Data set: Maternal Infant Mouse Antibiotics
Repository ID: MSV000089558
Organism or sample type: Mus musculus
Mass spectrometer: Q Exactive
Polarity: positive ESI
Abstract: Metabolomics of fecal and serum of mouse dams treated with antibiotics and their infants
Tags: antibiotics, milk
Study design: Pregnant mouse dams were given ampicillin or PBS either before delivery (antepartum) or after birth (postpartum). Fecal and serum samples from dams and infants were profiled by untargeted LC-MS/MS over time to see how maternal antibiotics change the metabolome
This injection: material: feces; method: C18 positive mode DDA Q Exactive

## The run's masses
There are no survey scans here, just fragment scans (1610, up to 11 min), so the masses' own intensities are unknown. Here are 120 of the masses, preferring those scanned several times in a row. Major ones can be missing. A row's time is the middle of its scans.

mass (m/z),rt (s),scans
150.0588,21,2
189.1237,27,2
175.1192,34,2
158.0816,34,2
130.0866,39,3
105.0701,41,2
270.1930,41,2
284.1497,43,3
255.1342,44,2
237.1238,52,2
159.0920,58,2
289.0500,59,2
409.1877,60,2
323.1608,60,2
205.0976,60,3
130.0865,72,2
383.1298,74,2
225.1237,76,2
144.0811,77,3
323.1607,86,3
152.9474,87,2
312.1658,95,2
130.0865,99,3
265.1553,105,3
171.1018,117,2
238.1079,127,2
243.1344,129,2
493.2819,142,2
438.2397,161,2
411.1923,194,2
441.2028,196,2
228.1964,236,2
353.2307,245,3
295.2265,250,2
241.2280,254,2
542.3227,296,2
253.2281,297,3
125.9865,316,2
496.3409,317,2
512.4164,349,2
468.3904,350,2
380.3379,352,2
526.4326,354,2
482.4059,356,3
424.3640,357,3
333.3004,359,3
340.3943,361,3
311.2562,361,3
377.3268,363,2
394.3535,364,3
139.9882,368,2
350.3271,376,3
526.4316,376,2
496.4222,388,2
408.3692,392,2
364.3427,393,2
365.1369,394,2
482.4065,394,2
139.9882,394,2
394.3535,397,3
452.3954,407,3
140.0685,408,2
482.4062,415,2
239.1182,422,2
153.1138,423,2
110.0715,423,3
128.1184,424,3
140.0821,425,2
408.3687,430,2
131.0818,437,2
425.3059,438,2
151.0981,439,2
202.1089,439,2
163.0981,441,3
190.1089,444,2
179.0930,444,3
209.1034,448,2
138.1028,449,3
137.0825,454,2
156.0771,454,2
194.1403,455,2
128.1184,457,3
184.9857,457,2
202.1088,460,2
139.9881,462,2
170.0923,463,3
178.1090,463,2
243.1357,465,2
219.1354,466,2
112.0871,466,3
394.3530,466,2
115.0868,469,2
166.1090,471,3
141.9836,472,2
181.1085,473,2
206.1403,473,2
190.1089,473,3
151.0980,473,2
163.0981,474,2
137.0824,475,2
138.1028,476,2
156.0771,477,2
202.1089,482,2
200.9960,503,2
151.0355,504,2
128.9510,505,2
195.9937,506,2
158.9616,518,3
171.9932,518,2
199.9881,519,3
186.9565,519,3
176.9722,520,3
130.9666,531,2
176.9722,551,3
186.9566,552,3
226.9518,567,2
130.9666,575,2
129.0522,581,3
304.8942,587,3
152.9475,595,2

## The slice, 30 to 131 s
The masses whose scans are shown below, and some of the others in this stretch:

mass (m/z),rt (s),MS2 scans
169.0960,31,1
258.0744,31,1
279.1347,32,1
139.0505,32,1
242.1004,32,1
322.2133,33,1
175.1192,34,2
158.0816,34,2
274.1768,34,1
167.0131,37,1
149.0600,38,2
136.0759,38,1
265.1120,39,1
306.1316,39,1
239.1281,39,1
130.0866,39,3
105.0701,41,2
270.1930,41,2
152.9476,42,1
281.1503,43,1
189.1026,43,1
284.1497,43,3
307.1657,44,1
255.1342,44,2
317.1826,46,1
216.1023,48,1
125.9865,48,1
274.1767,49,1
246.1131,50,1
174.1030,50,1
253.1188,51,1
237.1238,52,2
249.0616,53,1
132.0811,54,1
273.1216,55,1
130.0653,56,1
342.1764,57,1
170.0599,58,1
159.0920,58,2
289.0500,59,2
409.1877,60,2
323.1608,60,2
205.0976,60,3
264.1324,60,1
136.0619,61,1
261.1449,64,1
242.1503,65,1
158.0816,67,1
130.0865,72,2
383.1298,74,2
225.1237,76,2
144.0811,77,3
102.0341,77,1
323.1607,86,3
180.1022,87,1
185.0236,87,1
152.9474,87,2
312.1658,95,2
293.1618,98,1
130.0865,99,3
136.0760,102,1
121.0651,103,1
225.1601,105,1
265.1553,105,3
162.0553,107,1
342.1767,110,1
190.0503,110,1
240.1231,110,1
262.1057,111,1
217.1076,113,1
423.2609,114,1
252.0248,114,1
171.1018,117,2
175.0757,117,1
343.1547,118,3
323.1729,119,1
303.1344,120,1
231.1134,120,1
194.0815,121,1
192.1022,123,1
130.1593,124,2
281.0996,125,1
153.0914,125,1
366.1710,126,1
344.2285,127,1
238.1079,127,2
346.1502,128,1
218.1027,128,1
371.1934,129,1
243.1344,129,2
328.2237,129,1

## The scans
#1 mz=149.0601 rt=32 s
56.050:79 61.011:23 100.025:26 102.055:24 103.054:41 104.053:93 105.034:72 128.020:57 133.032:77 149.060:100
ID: Ion formula probably C9H9O2+. Much of the strong signal is not assigned to this ion.

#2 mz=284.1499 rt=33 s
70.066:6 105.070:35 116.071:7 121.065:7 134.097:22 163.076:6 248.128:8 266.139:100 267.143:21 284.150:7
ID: Ion C14H22NO5+, likely [M+H]+ of C14H21NO5; structure open.
Peak assignments: 70.066 C4H8N+ | 105.070 C8H9+ loss of C6H13NO5 | 116.071 C5H10NO2+ loss of C9H12O3 | 121.065 C8H9O+ loss of C6H13NO4 | 134.097 C9H12N+ loss of C5H10O5 | 163.076 C10H11O2+ loss of C4H11NO3 | 248.128 C14H18NO3+ loss of 2 H2O | 266.139 C14H20NO4+ loss of H2O | 284.150 precursor
Structure candidates for C14H21NO5 [M+H]+, most likely first: 3,4,5,6-tetrahydroxy-2-(2-phenylethylamino)hexanal, O=CC(NCCc1ccccc1)C(O)C(O)C(O)CO, p=0.14 | OCC1OC(O)(CNCCc2ccccc2)C(O)C1O (in silico), p=0.05 | OC1COC(O)(CNCCc2ccccc2)C(O)C1O (in silico), p=0.05 | OCC1(O)OC(CNCCc2ccccc2)C(O)C1O, p=0.03 | not listed, p=0.73

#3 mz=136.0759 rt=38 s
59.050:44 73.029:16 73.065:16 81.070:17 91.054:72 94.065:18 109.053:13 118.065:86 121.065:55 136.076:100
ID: The ion is C8H10NO+.
Peak assignments: 59.050 C3H7O+ loss of C5H3N | 81.070 C6H9+ loss of C2HNO | 91.054 C7H7+ loss of CH3NO | 94.065 C6H8N+ loss of C2H2O | 109.053 C6H7NO+• | 118.065 C8H8N+ loss of H2O | 136.076 precursor

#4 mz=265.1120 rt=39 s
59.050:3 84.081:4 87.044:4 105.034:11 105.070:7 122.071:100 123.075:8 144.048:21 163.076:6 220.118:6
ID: The ion is C12H17N4OS+.
Peak assignments: 105.034 C7H5O+ loss of C5H12N4S | 105.070 C8H9+ loss of C4H8N4OS | 122.071 C6H8N3+ loss of C6H9NOS | 144.048 C6H10NOS+ loss of C6H7N3

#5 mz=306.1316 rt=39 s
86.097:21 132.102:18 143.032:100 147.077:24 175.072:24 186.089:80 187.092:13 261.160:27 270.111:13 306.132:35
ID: Appears at about the same time as scan 2, and the two masses fit one molecule, C14H21NO5, as [M+H]+ there and [M+Na]+ here. That would make the ion C14H21NNaO5+.
Peak assignments: 86.097 C5H12N+ | 132.102 C6H14NO2+ loss of C8H7NaO3 | 143.032 C4H8NaO4+ loss of C10H13NO | 186.089 C10H13NNaO+ loss of C4H8O4 | 306.132 precursor
Structure candidates for C14H21NO5 [M+Na]+, most likely first: 3,4,5,6-tetrahydroxy-2-(2-phenylethylamino)hexanal, O=CC(NCCc1ccccc1)C(O)C(O)C(O)CO, p=0.15 | not listed, p=0.85

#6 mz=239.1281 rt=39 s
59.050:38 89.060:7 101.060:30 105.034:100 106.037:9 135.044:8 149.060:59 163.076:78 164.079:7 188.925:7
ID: Ion C13H19O4+, likely [M+H]+ of C13H18O4; structure open.
Peak assignments: 59.050 C3H7O+ loss of C10H12O3 | 89.060 C4H9O2+ loss of C9H10O2 | 101.060 C5H9O2+ loss of C8H10O2 | 105.034 C7H5O+ loss of C6H14O3 | 135.044 C8H7O2+ loss of C5H12O2 | 149.060 C9H9O2+ loss of C4H10O2 | 163.076 C10H11O2+ loss of C3H8O2

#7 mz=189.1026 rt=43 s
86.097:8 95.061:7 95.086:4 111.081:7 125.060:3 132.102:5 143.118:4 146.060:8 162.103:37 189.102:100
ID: Ion formula probably C11H13N2O+. The call may need more than this one scan.

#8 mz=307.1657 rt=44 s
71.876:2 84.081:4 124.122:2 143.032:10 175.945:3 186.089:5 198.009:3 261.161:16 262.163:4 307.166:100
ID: Ion formula probably C16H23N2O4+.

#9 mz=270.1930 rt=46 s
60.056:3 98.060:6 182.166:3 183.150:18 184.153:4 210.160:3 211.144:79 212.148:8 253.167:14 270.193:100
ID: Tentatively cyclo(L-Leu-Arg), CC(C)CC1NC(=O)C(CCCNC(=N)N)NC1=O or a related isomer (C12H23N5O2, [M+H]+).
Peak assignments: 98.060 C5H8NO+ loss of C7H16N4O | 183.150 C10H19N2O+ loss of C2H5N3O | 210.160 C11H20N3O+ loss of CH4N2O | 211.144 C11H19N2O2+ loss of CH5N3 | 253.167 C12H21N4O2+ loss of NH3 | 270.193 precursor
Structure candidates for C12H23N5O2 [M+H]+, most likely first: cyclo(L-Leu-Arg), CC(C)CC1NC(=O)C(CCCNC(=N)N)NC1=O, p=0.36 | CCC(C)C1NC(=O)C(CCCNC(=N)N)NC1=O (in silico), p=0.08 | not listed, p=0.56

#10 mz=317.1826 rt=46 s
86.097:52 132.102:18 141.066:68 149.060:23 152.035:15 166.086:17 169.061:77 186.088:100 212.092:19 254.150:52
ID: Ion C13H25N4O5+, likely [M+H]+ of C13H24N4O5; structure open.
Peak assignments: 86.097 C5H12N+ | 132.102 C6H14NO2+ loss of C7H11N3O3 | 141.066 C6H9N2O2+ loss of C7H16N2O3 | 149.060 C9H9O2+ | 152.035 C7H6NO3+ | 166.086 C9H12NO2+ loss of C4H13N3O3 | 169.061 C7H9N2O3+ loss of C6H16N2O2 | 186.088 C7H12N3O3+ loss of C6H13NO2 | 212.092 C10H14NO4+ loss of C3H11N3O | 254.150 C12H20N3O3+ loss of CH5NO2
Structure candidates for C13H24N4O5 [M+H]+, most likely first: Ala-Asn-Leu, CC(C)CC(NC(=O)C(CC(N)=O)NC(=O)C(C)N)C(=O)O, p=0.14 | Ala-Asn-Ile, CCC(C)C(NC(=O)C(CC(N)=O)NC(=O)C(C)N)C(=O)O, p=0.07 | not listed, p=0.79

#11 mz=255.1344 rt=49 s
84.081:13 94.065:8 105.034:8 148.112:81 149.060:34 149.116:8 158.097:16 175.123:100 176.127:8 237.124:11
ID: Ion C12H19N2O4+, likely [M+H]+ of C12H18N2O4; structure open.
Peak assignments: 84.081 C5H10N+ loss of C7H9NO4 | 94.065 C6H8N+ loss of C6H11NO4 | 105.034 C7H5O+ loss of C5H14N2O3 | 148.112 C10H14N+ loss of C2H5NO4 | 149.060 C9H9O2+ loss of C3H10N2O2 | 158.097 C11H12N+ | 175.123 C11H15N2+ loss of CH4O4 | 237.124 C12H17N2O3+ loss of H2O
Structure candidates for C12H18N2O4 [M+H]+, most likely first: pyrraline, NC(CCCCn1c(C=O)ccc1CO)C(=O)O, p=0.18 | not listed, p=0.82

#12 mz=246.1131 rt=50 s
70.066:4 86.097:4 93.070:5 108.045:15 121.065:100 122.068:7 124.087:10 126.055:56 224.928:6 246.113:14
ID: Ion formula probably C14H16NO3+.
Peak assignments: 70.066 C4H8N+ loss of C10H8O3 | 93.070 C7H9+ loss of C7H7NO3 | 108.045 C6H6NO+ loss of C8H10O2 | 121.065 C8H9O+ loss of C6H7NO2 | 126.055 C6H8NO2+ loss of C8H8O | 246.113 precursor

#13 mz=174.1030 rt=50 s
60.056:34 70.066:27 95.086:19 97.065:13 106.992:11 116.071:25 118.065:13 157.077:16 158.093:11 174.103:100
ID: Ion formula probably C10H12N3+.

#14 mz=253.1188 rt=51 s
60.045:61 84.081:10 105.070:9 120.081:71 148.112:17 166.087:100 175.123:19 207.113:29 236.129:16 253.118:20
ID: Tentative: Ser-phe (C12H16N2O4, [M+H]+), OC(=O)C(Cc1ccccc1)NC(=O)C(N)CO, or a close isomer.
Peak assignments: 60.045 C2H6NO+ loss of C10H11NO3 | 84.081 C5H10N+ loss of C7H7NO4 | 105.070 C8H9+ loss of C4H8N2O4 | 120.081 C8H10N+ loss of C4H7NO4 | 166.087 C9H12NO2+ loss of C3H5NO2 | 207.113 C11H15N2O2+ loss of CH2O2 | 253.118 precursor

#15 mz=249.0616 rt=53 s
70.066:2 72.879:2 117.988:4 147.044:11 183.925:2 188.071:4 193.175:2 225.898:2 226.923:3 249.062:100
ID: By mass alone: 70.066 C4H8N+. No formula scored well. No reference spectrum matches.

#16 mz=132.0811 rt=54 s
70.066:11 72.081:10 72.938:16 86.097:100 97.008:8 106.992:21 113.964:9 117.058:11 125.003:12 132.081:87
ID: The ion is C9H10N+. May be an in-source fragment. Much of the strong signal is not assigned to this ion.

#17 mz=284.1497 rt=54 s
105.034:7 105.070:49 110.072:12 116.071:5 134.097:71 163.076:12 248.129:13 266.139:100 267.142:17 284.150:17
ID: Ion C14H22NO5+, likely [M+H]+ of C14H21NO5; structure open.
Peak assignments: 105.034 C7H5O+ loss of C7H17NO4 | 105.070 C8H9+ loss of C6H13NO5 | 116.071 C5H10NO2+ loss of C9H12O3 | 134.097 C9H12N+ loss of C5H10O5 | 163.076 C10H11O2+ loss of C4H11NO3 | 248.129 C14H18NO3+ loss of 2 H2O | 266.139 C14H20NO4+ loss of H2O | 284.150 precursor
Structure candidates for C14H21NO5 [M+H]+, most likely first: 3,4,5,6-tetrahydroxy-2-(2-phenylethylamino)hexanal, O=CC(NCCc1ccccc1)C(O)C(O)C(O)CO, p=0.14 | OCC1OC(O)(CNCCc2ccccc2)C(O)C1O (in silico), p=0.05 | OC1COC(O)(CNCCc2ccccc2)C(O)C1O (in silico), p=0.05 | OCC1(O)OC(CNCCc2ccccc2)C(O)C1O, p=0.03 | not listed, p=0.73

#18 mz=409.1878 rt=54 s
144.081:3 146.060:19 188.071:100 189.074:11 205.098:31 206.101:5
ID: The ion is C22H25N4O4+.
Peak assignments: 146.060 C9H8NO+ | 188.071 C11H10NO2+ | 205.098 C11H13N2O2+

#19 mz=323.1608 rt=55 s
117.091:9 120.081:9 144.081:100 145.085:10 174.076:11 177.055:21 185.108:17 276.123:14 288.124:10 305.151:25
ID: Ion C16H23N2O5+, likely [M+H]+ of C16H22N2O5; structure open.
Peak assignments: 117.091 C6H13O2+ | 120.081 C8H10N+ | 144.081 C10H10N+ loss of C6H13NO5 | 174.076 C7H12NO4+ loss of C9H11NO | 177.055 C10H9O3+ loss of C6H14N2O2 | 185.108 C12H13N2+ loss of C4H10O5 | 276.123 C15H18NO4+ loss of CH5NO | 288.124 C16H18NO4+ loss of H2O + NH3 | 305.151 C16H21N2O4+ loss of H2O
Structure candidates for C16H22N2O5 [M+H]+, most likely first: OCC1OC(O)C(NCCc2c[nH]c3ccccc23)C(O)C1O (in silico), p=0.07 | NCCc1cn(C2OC(CO)C(O)C(O)C2O)c2ccccc12, p=0.06 | OCC1OC(NCCc2c[nH]c3ccccc23)C(O)C(O)C1O (in silico), p=0.03 | not listed, p=0.84

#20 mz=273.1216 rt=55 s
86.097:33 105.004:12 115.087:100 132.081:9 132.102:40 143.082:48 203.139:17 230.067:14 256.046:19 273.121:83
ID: Ion formula probably C13H18N2NaO3+. A better scan would help confirm this.
Peak assignments: 86.097 C5H12N+ loss of C8H6NNaO3 | 115.087 C5H11N2O+ loss of C8H7NaO2 | 132.081 C9H10N+ loss of C4H8NNaO3 | 132.102 C6H14NO2+ loss of C7H4NNaO | 143.082 C6H11N2O2+ loss of C7H7NaO | 230.067 C10H11N2NaO3+• | 273.121 precursor

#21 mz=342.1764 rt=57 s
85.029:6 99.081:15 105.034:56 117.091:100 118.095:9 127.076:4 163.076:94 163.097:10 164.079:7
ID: The ion is C13H28NO9+.
Peak assignments: 85.029 C4H5O2+ | 99.081 C6H11O+ | 105.034 C7H5O+ | 117.091 C6H13O2+ | 163.076 C10H11O2+ | 163.097 C7H15O4+ loss of C6H13NO5

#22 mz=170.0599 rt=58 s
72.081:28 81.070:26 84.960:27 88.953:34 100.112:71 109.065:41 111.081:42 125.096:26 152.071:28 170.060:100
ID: Ion formula probably C11H8NO+. Another ion of the same compound would help confirm this. Much of the strong signal is not assigned to this ion.

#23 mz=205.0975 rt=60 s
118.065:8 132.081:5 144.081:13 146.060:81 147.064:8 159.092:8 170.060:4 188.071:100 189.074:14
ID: [M+H]+ of Tryptophan (C11H12N2O2); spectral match. NC(Cc1c[nH]c2ccccc12)C(=O)O The isomer O=C(O)CNCc1c[nH]c2ccccc12 fits about as well.
Peak assignments: 118.065 C8H8N+ loss of C3H5NO2 | 132.081 C9H10N+ loss of C2H3NO2 | 144.081 C10H10N+ loss of CH3NO2 | 146.060 C9H8NO+ loss of C2H5NO | 159.092 C10H11N2+ loss of CH2O2 | 170.060 C11H8NO+ loss of H2O + NH3 | 188.071 C11H10NO2+ loss of NH3

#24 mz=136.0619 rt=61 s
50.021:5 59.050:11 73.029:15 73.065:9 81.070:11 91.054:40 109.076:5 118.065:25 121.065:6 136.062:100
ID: Ion formula probably C5H6N5+.

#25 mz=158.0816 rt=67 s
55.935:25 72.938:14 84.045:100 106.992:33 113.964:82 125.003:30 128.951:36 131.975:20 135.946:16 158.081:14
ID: Ion C7H12NO3+, likely [M+H]+ of C7H11NO3; structure open. Much of the strong signal is not assigned to this ion.

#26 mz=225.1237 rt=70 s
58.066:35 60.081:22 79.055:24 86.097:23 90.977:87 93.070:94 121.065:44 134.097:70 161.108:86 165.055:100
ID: The ion is C11H17N2O3+. A better scan would help confirm this.
Peak assignments: 58.066 C3H8N+ loss of C8H9NO3 | 60.081 C3H10N+ loss of C8H7NO3 | 79.055 C6H7+ loss of C5H10N2O3 | 86.097 C5H12N+ loss of C6H5NO3 | 93.070 C7H9+ loss of C4H8N2O3 | 121.065 C8H9O+ loss of C3H8N2O2 | 134.097 C9H12N+ loss of C2H5NO3 | 161.108 C10H13N2+ loss of CH2O2 + H2O | 165.055 C9H9O3+ loss of C2H8N2

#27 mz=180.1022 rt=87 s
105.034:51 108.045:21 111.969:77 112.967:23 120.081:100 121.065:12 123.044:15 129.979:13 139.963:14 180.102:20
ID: [M+H]+ of C10H13NO2, probably Methyl l-phenylalaninate, COC(=O)C(N)Cc1ccccc1.
Peak assignments: 105.034 C7H5O+ loss of C3H9NO | 108.045 C6H6NO+ loss of C4H8O | 120.081 C8H10N+ phenylalanine immonium | 121.065 C8H9O+ loss of C2H5NO | 123.044 C7H7O2+ loss of C3H7N | 180.102 precursor
Structure candidates for C10H13NO2 [M+H]+, most likely first: Methyl l-phenylalaninate, COC(=O)C(N)Cc1ccccc1, p=0.89 | not listed, p=0.11

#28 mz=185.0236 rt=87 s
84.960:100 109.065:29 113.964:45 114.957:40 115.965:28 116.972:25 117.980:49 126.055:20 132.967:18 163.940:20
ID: Likely inorganic or metal-containing ion.

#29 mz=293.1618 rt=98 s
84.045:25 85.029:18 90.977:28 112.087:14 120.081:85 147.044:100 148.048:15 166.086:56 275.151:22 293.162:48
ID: Ion C14H21N4O3+, likely [M+H]+ of C14H20N4O3; structure open.
Peak assignments: 84.045 C4H6NO+ | 85.029 C4H5O2+ | 112.087 C5H10N3+ loss of C9H11NO3 | 120.081 C8H10N+ loss of C6H11N3O3 | 147.044 C9H7O2+ loss of C5H14N4O | 166.086 C9H12NO2+ loss of C5H9N3O | 275.151 C14H19N4O2+ loss of H2O | 293.162 precursor
Structure candidates for C14H20N4O3 [M+H]+, most likely first: N=C(N)NCC(O)CCNC(=O)C=Cc1ccc(O)cc1, p=0.44 | NC(N)=NCCC(O)CNC(=O)C=Cc1ccc(O)cc1, p=0.09 | not listed, p=0.47

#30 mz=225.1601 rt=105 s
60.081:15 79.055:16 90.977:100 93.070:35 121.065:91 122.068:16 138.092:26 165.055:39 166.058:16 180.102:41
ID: Ion C12H21N2O2+, likely [M+NH4]+ of C12H17NO2; structure open.
Peak assignments: 60.081 C3H10N+ loss of C9H11NO2 | 79.055 C6H7+ loss of C6H14N2O2 | 93.070 C7H9+ loss of C5H12N2O2 | 121.065 C8H9O+ loss of C4H12N2O | 138.092 C8H12NO+ loss of C4H9NO | 180.102 C10H14NO2+ loss of C2H7N

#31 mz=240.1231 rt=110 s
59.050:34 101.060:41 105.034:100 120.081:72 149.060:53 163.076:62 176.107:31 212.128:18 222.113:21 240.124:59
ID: Ion C12H18NO4+, likely [M+H]+ of C12H17NO4; structure open. A better scan would help confirm this.
Peak assignments: 59.050 C3H7O+ loss of C9H11NO3 | 101.060 C5H9O2+ loss of C7H9NO2 | 105.034 C7H5O+ loss of C5H13NO3 | 120.081 C8H10N+ loss of C4H8O4 | 149.060 C9H9O2+ loss of C3H9NO2 | 163.076 C10H11O2+ loss of C2H7NO2 | 176.107 C11H14NO+ loss of CH2O2 + H2O | 212.128 C11H18NO3+ loss of CO | 222.113 C12H16NO3+ loss of H2O | 240.124 precursor

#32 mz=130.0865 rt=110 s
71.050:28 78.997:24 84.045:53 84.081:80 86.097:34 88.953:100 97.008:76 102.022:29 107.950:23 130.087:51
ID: Ion C6H12NO2+, likely [M+H]+ of C6H11NO2; structure open.

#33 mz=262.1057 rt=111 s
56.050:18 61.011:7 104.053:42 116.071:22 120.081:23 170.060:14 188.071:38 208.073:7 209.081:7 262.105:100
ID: Appears at about the same time as scan 31, and together they fit one molecule, C12H17NO4, as [M+H]+ there and [M+Na]+ here. So this ion is probably C12H17NNaO4+.
Peak assignments: 56.050 C3H6N+ | 116.071 C5H10NO2+ loss of C7H7NaO2 | 120.081 C8H10N+ loss of C4H7NaO4 | 170.060 C11H8NO+ | 188.071 C11H10NO2+ | 209.081 C11H13O4+ loss of CH4NNa | 262.105 precursor

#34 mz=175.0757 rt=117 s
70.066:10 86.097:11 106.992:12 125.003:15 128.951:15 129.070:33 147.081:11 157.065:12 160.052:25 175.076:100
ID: Neutral losses: H2O to 157.065, CO to 147.081, CH2O2 to 129.070. By mass alone: 129.070 C10H9+, 86.097 C5H12N+, 70.066 C4H8N+. No formula scored well. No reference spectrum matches.

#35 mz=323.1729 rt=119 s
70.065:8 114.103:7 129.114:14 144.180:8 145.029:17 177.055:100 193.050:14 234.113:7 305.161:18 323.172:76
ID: Ion formula probably C15H23N4O4+. A better scan would help confirm this.
Peak assignments: 70.065 C4H8N+ | 114.103 C5H12N3+ | 129.114 C5H13N4+ loss of C10H10O4 | 145.029 C9H5O2+ loss of C6H18N4O2 | 177.055 C10H9O3+ loss of C5H14N4O | 193.050 C10H9O4+ loss of C5H14N4 | 234.113 C13H16NO3+ loss of C2H7N3O | 305.161 C15H21N4O3+ loss of H2O | 323.172 precursor

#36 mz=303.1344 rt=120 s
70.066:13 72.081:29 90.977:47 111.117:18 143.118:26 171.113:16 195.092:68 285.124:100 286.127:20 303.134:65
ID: [M+H]+ of C16H18N2O4; best candidate, uncertain: Aspergillspin B, OCC(O)C(O)CC(O)c1nccc2c1[nH]c1ccccc12.
Peak assignments: 70.066 C4H8N+ | 72.081 C4H10N+ | 111.117 C8H15+ loss of C8H4N2O4 | 171.113 C8H15N2O2+ loss of C8H4O2 | 195.092 C13H11N2+ loss of C3H8O4 | 285.124 C16H17N2O3+ loss of H2O | 303.134 precursor
Structure candidates for C16H18N2O4 [M+H]+, most likely first: Aspergillspin B, OCC(O)C(O)CC(O)c1nccc2c1[nH]c1ccccc12, p=0.50 | not listed, p=0.50

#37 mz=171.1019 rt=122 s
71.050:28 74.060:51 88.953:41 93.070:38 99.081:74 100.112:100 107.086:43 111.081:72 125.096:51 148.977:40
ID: Ion C9H15O3+, likely [M+H]+ of C9H14O3; structure open.
Peak assignments: 71.050 C4H7O+ loss of C5H8O2 | 93.070 C7H9+ loss of C2H6O3 | 99.081 C6H11O+ loss of C3H4O2 | 107.086 C8H11+ loss of CH2O2 + H2O | 111.081 C7H11O+ loss of C2H4O2 | 125.096 C8H13O+ loss of CH2O2

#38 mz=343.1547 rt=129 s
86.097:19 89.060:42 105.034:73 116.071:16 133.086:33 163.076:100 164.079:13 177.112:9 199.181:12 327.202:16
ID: By mass alone: 133.086 C6H13O3+, 116.071 C5H10NO2+, 89.060 C4H9O2+, 86.097 C5H12N+. No formula scored well. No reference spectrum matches.

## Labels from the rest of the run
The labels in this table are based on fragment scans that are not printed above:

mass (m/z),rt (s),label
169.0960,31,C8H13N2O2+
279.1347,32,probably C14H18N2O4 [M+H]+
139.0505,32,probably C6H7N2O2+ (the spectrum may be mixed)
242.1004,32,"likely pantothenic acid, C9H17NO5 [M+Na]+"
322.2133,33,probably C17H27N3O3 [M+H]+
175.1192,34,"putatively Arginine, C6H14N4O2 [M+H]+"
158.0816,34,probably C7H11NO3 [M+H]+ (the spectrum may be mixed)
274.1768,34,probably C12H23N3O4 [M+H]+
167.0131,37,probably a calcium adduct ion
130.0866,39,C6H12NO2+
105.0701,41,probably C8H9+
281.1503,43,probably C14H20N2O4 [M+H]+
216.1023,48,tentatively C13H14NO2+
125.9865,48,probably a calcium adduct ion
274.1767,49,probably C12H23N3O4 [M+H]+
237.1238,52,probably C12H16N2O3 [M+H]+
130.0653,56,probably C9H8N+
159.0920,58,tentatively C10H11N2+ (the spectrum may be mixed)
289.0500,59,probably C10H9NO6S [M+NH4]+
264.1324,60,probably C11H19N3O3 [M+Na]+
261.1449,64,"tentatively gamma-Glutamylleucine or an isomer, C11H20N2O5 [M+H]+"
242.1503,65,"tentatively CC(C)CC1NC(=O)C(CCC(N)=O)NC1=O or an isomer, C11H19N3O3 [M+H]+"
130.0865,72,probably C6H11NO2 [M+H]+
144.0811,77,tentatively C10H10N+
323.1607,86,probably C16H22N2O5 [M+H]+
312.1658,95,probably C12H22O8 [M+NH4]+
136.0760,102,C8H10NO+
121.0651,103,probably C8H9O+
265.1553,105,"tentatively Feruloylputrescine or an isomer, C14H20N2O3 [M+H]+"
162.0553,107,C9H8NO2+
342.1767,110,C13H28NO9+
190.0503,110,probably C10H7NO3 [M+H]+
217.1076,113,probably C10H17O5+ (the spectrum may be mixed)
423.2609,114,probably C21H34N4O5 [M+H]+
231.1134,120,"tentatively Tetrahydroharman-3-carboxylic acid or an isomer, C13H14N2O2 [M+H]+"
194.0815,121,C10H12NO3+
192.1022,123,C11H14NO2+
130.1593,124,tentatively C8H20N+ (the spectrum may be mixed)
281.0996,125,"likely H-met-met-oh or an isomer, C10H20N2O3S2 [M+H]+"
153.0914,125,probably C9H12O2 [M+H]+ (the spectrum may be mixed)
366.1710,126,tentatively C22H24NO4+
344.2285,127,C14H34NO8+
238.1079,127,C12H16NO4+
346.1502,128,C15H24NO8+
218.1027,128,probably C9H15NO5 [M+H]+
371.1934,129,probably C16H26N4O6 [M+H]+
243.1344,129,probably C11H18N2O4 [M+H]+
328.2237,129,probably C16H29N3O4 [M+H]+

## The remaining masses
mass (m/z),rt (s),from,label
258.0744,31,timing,probably [M+K]+ of the molecule that gives 242.1004 (likely pantothenic acid)
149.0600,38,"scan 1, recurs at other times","tentatively C9H9O2+ (the spectrum may be mixed) (perhaps background, or a peak's tail)"
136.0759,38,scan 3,C8H10NO+
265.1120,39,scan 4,C12H17N4OS+
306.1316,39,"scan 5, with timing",probably [M+Na]+ of the molecule that gives 284.1497 (C14H21NO5)
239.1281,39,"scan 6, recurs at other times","probably C13H18O4 [M+H]+ (perhaps background, or a peak's tail)"
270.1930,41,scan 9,"tentatively cyclo(L-Leu-Arg) or an isomer, C12H23N5O2 [M+H]+"
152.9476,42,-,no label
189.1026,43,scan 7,tentatively C11H13N2O+
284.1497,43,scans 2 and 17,probably C14H21NO5 [M+H]+
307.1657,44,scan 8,tentatively C16H23N2O4+
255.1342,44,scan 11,probably C12H18N2O4 [M+H]+
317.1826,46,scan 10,probably C13H24N4O5 [M+H]+
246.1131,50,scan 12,tentatively C14H16NO3+
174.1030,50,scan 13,tentatively C10H12N3+
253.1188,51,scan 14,"tentatively Ser-phe or an isomer, C12H16N2O4 [M+H]+"
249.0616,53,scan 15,no label
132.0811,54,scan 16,probably C9H10N+ (the spectrum may be mixed)
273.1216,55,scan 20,tentatively C13H18N2NaO3+
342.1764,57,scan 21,C13H28NO9+
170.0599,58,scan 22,tentatively C11H8NO+ (the spectrum may be mixed)
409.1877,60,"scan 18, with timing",probably [2M+H]+ of the molecule that gives 205.0976 (putatively Tryptophan or an isomer)
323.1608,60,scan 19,probably C16H22N2O5 [M+H]+
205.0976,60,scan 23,"putatively Tryptophan or an isomer, C11H12N2O2 [M+H]+"
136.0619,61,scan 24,tentatively C5H6N5+
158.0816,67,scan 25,probably C7H11NO3 [M+H]+ (the spectrum may be mixed)
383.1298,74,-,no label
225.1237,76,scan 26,probably C11H17N2O3+
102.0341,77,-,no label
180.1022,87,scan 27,"likely Methyl l-phenylalaninate, C10H13NO2 [M+H]+"
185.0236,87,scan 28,probably an inorganic or metal-containing ion
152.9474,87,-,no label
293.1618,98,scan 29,probably C14H20N4O3 [M+H]+
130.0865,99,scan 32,probably C6H11NO2 [M+H]+
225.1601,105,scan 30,probably C12H17NO2 [M+NH4]+
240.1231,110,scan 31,probably C12H17NO4 [M+H]+
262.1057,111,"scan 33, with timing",probably [M+Na]+ of the molecule that gives 240.1231 (C12H17NO4)
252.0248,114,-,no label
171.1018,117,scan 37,probably C9H14O3 [M+H]+
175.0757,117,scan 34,no label
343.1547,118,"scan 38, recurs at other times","no label (perhaps background, or a peak's tail)"
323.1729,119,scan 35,tentatively C15H23N4O4+
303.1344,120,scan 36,"tentatively Aspergillspin B, C16H18N2O4 [M+H]+"

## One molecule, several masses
- At 32 s, 2 masses probably come from one molecule, likely pantothenic acid (C9H17NO5): 242.1004 [M+Na]+ and 258.0744 [M+K]+.
- At 43 s, 2 masses probably come from one molecule, C14H21NO5: 284.1497 [M+H]+ and 306.1316 [M+Na]+.
- At 60 s, 2 masses probably come from one molecule, putatively Tryptophan or an isomer (C11H12N2O2): 205.0976 [M+H]+ and 409.1877 [2M+H]+.
- At 110 s, 2 masses probably come from one molecule, C12H17NO4: 240.1231 [M+H]+ and 262.1057 [M+Na]+.